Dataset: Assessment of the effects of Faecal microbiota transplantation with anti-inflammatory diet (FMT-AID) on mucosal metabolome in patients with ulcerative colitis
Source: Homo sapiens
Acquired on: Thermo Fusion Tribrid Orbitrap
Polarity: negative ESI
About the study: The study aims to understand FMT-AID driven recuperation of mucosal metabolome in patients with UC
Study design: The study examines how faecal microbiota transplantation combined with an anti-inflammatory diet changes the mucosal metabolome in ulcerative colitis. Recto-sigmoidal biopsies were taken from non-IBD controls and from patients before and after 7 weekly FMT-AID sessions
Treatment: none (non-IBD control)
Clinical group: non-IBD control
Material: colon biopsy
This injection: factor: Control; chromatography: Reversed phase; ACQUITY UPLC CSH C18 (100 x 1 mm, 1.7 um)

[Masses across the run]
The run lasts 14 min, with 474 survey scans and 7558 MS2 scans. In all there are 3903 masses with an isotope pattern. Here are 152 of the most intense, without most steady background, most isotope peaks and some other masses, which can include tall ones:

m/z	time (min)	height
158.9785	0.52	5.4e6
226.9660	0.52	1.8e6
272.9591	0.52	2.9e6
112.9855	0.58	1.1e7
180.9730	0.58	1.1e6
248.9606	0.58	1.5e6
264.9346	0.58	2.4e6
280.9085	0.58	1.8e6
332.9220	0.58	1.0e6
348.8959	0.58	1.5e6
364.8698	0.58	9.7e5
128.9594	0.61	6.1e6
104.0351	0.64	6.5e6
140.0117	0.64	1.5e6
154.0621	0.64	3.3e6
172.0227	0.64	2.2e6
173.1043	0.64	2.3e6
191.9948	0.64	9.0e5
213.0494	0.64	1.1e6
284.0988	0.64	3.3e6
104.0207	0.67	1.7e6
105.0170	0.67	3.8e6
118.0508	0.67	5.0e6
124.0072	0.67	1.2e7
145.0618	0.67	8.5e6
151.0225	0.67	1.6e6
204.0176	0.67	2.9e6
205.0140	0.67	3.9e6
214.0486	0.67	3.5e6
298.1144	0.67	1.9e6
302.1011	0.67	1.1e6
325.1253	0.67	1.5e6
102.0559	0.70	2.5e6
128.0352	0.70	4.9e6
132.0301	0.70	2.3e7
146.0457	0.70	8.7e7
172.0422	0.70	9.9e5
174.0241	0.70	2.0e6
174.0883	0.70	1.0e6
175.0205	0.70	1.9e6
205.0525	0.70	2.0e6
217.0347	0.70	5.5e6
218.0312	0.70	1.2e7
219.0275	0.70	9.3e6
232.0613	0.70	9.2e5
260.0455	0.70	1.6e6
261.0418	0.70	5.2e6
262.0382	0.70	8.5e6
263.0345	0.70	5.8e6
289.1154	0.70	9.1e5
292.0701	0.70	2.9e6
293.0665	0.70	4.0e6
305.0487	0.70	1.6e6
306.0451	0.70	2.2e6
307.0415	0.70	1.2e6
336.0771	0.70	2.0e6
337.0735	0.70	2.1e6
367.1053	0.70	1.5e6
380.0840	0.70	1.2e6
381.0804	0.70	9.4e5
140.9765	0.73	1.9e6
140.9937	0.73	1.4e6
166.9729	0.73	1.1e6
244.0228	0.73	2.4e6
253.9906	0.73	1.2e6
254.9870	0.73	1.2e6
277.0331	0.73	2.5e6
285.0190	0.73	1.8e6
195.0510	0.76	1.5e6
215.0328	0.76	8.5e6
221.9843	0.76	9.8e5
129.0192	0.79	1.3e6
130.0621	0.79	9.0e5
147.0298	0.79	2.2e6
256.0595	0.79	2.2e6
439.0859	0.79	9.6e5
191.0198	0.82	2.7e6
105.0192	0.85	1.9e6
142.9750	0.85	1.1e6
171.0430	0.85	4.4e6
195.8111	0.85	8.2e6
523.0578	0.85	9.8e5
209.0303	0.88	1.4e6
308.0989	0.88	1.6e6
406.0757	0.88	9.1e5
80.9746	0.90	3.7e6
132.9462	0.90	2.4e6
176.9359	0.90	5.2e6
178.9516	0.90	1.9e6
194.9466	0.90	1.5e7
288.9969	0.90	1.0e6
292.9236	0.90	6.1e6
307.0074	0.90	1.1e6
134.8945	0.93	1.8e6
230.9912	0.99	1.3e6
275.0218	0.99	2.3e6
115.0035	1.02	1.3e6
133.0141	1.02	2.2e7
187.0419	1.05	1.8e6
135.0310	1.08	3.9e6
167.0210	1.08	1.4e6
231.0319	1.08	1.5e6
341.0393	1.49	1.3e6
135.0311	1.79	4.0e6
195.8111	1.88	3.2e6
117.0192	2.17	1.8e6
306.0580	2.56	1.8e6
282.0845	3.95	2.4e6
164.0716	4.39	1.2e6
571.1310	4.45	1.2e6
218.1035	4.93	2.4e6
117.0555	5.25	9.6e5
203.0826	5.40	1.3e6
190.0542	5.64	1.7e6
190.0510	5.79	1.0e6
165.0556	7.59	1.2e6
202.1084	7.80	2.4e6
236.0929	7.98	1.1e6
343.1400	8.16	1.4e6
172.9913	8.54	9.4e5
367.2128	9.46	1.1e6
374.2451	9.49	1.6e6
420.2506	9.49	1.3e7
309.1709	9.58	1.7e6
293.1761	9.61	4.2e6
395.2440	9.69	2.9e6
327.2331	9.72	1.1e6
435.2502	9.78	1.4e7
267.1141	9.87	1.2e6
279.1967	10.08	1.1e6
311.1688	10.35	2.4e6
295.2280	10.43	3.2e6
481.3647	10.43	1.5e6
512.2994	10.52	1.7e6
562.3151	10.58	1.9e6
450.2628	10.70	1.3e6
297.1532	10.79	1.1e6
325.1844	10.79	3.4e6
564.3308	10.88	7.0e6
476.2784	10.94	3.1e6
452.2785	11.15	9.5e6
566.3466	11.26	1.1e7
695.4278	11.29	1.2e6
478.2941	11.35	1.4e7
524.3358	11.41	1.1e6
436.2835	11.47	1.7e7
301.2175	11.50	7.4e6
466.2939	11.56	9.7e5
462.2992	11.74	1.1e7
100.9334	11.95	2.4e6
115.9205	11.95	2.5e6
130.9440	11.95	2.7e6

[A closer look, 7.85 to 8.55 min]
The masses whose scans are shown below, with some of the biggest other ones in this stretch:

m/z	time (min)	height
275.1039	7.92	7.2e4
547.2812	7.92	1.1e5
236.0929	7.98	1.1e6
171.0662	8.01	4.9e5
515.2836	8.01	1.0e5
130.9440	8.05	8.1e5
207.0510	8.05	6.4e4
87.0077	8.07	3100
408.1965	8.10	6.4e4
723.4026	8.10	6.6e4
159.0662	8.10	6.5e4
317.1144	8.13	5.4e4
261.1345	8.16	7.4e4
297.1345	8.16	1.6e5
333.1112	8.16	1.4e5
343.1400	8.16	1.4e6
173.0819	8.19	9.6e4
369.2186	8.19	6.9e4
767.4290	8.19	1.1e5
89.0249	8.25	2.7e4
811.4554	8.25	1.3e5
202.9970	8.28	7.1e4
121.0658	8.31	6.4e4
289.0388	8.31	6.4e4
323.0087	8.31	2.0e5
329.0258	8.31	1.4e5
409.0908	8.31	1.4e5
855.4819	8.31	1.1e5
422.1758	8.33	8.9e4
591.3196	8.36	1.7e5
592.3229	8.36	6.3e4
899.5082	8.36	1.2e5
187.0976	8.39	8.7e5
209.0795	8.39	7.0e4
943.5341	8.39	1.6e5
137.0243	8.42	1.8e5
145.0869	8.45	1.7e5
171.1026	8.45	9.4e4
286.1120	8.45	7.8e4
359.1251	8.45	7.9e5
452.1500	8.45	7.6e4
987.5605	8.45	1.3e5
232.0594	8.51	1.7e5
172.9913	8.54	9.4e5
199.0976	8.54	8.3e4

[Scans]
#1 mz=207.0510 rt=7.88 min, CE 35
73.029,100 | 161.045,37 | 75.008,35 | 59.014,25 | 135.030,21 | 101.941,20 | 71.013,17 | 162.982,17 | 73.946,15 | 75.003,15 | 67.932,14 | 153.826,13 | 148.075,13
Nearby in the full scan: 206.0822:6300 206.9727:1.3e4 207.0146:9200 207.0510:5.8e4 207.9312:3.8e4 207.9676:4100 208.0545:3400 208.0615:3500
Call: Ion formula C7H11O7-; adduct and structure open.
Assigned peaks:
161.045 C6H9O5- (CH2O2 lost)
135.030 C4H7O5- (C3H4O2 lost)
75.008 C2H3O3-
73.029 C3H5O2-
71.013 C3H3O2-
59.014 C2H3O2-

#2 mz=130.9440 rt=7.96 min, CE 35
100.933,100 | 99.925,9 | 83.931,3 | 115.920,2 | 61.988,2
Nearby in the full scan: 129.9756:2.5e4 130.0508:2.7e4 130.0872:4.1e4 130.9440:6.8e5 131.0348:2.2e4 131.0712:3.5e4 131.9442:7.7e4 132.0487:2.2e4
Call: Reads as inorganic or metal-containing ion.

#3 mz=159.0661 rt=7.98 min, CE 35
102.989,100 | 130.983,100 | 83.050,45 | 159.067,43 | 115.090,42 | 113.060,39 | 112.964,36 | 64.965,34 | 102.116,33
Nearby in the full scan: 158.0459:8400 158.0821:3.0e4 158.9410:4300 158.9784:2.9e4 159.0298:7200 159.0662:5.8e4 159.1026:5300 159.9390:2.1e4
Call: Ion formula probably C7H11O4-. Much of the strong signal is not assigned to this ion.

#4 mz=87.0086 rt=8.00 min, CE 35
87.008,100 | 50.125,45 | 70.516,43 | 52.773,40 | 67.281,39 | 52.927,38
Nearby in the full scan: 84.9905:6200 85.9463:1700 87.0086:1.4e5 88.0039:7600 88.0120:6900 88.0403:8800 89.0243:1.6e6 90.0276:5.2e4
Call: Ion formula probably C3H3O3-. Possibly formed in the source. Much of the strong signal is not assigned to this ion.

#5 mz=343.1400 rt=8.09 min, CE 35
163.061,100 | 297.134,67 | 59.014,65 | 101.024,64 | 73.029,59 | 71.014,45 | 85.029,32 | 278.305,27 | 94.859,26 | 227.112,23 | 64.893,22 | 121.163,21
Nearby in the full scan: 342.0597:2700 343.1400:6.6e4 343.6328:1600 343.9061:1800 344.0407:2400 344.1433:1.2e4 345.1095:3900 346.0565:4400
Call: Ion formula C16H23O8-; adduct and structure open.
Assigned peaks:
297.134 C15H21O6- (CH2O2 lost)
163.061 C6H11O5-
101.024 C4H5O3-
85.029 C4H5O2-
73.029 C3H5O2-
71.014 C3H3O2-
59.014 C2H3O2-

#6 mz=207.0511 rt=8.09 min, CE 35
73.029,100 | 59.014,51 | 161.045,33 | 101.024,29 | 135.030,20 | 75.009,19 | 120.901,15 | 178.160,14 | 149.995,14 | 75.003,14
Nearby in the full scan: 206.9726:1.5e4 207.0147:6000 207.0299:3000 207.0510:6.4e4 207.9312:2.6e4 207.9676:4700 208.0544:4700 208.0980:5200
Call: Ion formula C7H11O7-; adduct and structure open.
Assigned peaks:
161.045 C6H9O5- (CH2O2 lost)
135.030 C4H7O5- (C3H4O2 lost)
101.024 C4H5O3-
75.009 C2H3O3-
73.029 C3H5O2-
59.014 C2H3O2-

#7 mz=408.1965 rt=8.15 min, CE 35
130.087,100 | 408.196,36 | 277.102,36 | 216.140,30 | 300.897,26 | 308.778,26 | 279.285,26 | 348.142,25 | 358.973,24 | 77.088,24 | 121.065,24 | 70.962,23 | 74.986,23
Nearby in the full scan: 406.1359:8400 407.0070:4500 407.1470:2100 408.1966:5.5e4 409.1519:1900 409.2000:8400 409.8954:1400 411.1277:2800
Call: Ion formula probably C20H30N3O4S-.

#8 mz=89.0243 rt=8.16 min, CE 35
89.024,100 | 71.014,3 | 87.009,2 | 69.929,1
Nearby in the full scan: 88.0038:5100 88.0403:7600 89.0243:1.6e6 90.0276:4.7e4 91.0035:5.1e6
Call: Ion formula C3H5O3-; adduct and structure open.
Ranked candidates for C3H6O3 [M-H]-:
Lactic acid, CC(O)C(=O)O, p=0.24
1,1-dihydroxypropan-2-one, CC(=O)C(O)O, p=0.04
Dihydroxyacetone, O=C(CO)CO, p=0.04
something else, p=0.68
Assigned peaks:
89.024 precursor
71.014 C3H3O2- (H2O lost)

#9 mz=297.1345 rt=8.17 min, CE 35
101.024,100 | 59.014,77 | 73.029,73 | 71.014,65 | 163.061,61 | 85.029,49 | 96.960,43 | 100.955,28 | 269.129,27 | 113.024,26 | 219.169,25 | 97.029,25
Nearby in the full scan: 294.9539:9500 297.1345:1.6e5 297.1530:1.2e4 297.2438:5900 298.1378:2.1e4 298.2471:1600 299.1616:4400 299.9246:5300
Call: Comes out with scan 5, and the two masses fit one molecule, C15H22O6, as [M+HCOO]- there and [M-H]- here. So this ion is probably C15H21O6-.
Assigned peaks:
163.061 C6H11O5-
113.024 C5H5O3-
101.024 C4H5O3-
97.029 C5H5O2-
85.029 C4H5O2-
73.029 C3H5O2-
71.014 C3H3O2-
59.014 C2H3O2-

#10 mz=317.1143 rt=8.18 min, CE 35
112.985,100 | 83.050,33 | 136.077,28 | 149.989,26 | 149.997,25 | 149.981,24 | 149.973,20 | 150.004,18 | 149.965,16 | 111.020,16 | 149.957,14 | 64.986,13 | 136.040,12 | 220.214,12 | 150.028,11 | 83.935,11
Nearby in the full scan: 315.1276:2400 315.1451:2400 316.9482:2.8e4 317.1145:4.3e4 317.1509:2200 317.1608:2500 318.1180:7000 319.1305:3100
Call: Unassigned.

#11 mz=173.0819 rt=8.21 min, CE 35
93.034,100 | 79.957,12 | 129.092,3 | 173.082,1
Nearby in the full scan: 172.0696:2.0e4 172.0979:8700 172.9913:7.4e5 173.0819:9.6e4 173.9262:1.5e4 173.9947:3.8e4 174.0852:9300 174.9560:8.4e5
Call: Ion formula C8H13O4-; adduct and structure open.
Assigned peaks:
173.082 precursor
93.034 C6H5O-

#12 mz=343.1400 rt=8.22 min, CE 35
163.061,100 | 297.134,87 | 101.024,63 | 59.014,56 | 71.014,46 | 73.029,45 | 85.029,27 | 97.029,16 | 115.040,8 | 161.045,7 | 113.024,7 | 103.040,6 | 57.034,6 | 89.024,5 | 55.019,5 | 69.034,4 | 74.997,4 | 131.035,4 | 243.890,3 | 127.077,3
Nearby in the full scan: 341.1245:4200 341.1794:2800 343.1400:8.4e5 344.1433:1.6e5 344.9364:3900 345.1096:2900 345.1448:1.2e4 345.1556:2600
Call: Level 3: related to the [M+HCOO]- ion of 2-Phenylethyl D-rutinoside, CC1OC(OCC2OC(OCCc3ccccc3)C(O)C(O)C2O)C(O)C(O)C1O, with -C5H8O4 (-132.0423 Da). Likely C15H22O6, observed as [M+HCOO]-. The scaffold is a hypothesis.
Assigned peaks:
297.134 C15H21O6- (CH2O2 lost)
163.061 C6H11O5-
161.045 C6H9O5-
131.035 C5H7O4-
115.040 C5H7O3-
113.024 C5H5O3-
103.040 C4H7O3-
101.024 C4H5O3-
89.024 C3H5O3-
85.029 C4H5O2-
73.029 C3H5O2-
71.014 C3H3O2-
69.034 C4H5O-
59.014 C2H3O2-
57.034 C3H5O-

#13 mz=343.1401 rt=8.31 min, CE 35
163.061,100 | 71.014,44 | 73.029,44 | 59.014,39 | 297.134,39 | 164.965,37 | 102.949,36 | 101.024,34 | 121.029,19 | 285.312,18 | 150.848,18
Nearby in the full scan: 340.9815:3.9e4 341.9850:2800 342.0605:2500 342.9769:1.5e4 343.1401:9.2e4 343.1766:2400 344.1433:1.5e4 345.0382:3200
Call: Ion formula C16H23O8-; adduct and structure open.
Assigned peaks:
297.134 C15H21O6- (CH2O2 lost)
163.061 C6H11O5-
121.029 C7H5O2-
101.024 C4H5O3-
73.029 C3H5O2-
71.014 C3H3O2-
59.014 C2H3O2-

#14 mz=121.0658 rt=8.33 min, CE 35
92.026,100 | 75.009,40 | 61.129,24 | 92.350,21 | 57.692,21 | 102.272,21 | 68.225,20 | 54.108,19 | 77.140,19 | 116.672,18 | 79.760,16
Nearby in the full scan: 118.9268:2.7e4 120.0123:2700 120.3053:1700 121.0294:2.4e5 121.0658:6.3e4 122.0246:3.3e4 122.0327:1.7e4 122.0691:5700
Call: Ion formula C8H9O-; adduct and structure open. The spectrum may be mixed.

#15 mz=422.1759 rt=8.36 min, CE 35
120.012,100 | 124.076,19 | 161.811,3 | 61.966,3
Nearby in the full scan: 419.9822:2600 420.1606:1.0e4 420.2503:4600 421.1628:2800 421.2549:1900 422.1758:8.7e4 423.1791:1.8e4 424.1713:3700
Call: C20H28N3O5S-; most likely C20H29N3O5S as [M-H]-. No structure assigned. This scan alone may not settle the call.
Assigned peaks:
124.076 C7H10NO-
120.012 C3H6NO2S-

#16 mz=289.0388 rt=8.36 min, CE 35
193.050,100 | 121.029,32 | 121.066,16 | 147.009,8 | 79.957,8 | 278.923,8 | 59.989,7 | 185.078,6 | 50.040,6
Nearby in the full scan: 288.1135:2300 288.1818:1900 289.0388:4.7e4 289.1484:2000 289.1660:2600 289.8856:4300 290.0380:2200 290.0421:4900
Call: Precursor ion composition C11H13O7S-; no structure assigned.
Assigned peaks:
193.050 C10H9O4- (CH4O3S lost)
121.066 C8H9O-
121.029 C7H5O2-

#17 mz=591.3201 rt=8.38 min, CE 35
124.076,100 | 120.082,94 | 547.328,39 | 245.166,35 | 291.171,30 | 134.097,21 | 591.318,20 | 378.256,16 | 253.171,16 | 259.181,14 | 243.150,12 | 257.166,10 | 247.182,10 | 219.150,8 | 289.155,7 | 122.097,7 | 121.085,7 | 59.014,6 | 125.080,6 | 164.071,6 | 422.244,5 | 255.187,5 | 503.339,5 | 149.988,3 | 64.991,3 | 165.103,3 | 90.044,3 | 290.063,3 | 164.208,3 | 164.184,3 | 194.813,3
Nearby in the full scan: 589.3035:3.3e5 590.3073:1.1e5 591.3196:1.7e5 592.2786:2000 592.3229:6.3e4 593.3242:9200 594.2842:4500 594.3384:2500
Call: C33H43N4O6-; most likely C33H44N4O6 as [M-H]-. No structure assigned.
Assigned peaks:
591.318 precursor
547.328 C32H43N4O4- (CO2 lost)
503.339 C31H43N4O2- (C2O4 lost)
422.244 C25H32N3O3-
378.256 C26H34O2-•
291.171 C16H23N2O3-
289.155 C16H21N2O3-
259.181 C16H23N2O-
257.166 C16H21N2O-
255.187 C17H23N2-
253.171 C17H21N2-
247.182 C15H23N2O-
245.166 C15H21N2O-
243.150 C15H19N2O-
219.150 C13H19N2O-
164.071 C9H10NO2-
134.097 C9H12N-
124.076 C7H10NO-
122.097 C8H12N-
120.082 C8H10N-
59.014 C2H3O2-

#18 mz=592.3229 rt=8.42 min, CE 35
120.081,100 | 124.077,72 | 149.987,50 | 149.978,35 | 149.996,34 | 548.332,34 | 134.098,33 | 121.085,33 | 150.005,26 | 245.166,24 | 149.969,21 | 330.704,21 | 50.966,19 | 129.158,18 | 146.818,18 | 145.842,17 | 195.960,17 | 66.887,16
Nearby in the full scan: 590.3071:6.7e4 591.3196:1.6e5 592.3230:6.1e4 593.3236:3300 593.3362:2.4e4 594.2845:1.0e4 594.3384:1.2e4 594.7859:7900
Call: C33H43N4O6-; most likely C33H44N4O6 as [M-H]-. No structure assigned. The selected precursor is its M+1 isotope peak.

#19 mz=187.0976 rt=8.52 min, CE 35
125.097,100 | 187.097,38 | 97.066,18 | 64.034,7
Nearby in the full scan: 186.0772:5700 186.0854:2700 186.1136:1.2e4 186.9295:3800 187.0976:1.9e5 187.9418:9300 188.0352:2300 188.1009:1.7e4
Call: C9H15O4-; most likely C9H16O4 as [M-H]-. No structure assigned.
Ranked candidates for C9H16O4 [M-H]-:
Azelaic acid, O=C(O)CCCCCCCC(=O)O, p=0.41
something else, p=0.59
Assigned peaks:
187.097 precursor
125.097 C8H13O- (CH2O3 lost)
97.066 C6H9O- (C3H6O3 lost)

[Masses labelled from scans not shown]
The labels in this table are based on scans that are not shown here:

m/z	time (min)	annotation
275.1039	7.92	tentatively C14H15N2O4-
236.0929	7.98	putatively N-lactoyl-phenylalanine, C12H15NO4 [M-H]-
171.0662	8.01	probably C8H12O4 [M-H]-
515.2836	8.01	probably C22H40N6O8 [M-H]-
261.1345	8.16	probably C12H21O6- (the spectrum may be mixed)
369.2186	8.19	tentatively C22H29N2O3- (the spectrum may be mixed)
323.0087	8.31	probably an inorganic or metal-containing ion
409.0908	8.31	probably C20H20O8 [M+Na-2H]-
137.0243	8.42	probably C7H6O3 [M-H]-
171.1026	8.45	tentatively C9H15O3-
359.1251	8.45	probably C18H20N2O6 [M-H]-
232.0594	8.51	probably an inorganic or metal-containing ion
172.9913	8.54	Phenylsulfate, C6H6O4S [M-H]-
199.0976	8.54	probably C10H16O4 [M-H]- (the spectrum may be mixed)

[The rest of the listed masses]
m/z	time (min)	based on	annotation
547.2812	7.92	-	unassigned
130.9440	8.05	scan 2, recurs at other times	probably an inorganic or metal-containing ion (perhaps background, or a peak's tail)
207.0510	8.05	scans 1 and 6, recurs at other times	C7H11O7- (perhaps background, or a peak's tail)
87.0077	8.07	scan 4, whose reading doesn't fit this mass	unassigned
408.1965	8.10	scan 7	tentatively C20H30N3O4S-
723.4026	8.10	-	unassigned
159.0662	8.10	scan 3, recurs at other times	tentatively C7H11O4- (the spectrum may be mixed) (perhaps background, or a peak's tail)
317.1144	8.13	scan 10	unassigned
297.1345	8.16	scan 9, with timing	probably [M-H]- of the molecule that gives 343.1400 (C15H22O6)
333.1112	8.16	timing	probably [M+Cl]- of the molecule that gives 343.1400 (C15H22O6)
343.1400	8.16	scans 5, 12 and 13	probably C15H22O6 [M+HCOO]-
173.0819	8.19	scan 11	C8H13O4-
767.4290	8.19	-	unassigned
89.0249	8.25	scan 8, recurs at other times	C3H5O3- (perhaps background, or a peak's tail)
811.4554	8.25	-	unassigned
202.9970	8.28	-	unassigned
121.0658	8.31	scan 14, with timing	C8H9O-, probably an in-source fragment of the molecule that gives 289.0388 (C11H13O7S-)
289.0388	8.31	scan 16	C11H13O7S-
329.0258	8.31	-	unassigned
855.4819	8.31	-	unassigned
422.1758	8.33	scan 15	probably C20H29N3O5S [M-H]-
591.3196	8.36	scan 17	probably C33H44N4O6 [M-H]-
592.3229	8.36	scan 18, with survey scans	probably an isotope peak of 591.3196
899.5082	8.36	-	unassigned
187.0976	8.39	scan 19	probably C9H16O4 [M-H]-
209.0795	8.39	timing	probably [M+Na-2H]- of the molecule that gives 187.0976 (C9H16O4)
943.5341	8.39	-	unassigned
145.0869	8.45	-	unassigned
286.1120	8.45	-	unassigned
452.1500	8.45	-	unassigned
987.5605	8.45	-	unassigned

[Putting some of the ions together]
- At 8.16 min, 3 masses probably come from one molecule, C15H22O6: 343.1400 [M+HCOO]-, 297.1345 [M-H]- and 333.1112 [M+Cl]-.
- At 8.39 min, 2 masses probably come from one molecule, C9H16O4: 187.0976 [M-H]- and 209.0795 [M+Na-2H]-.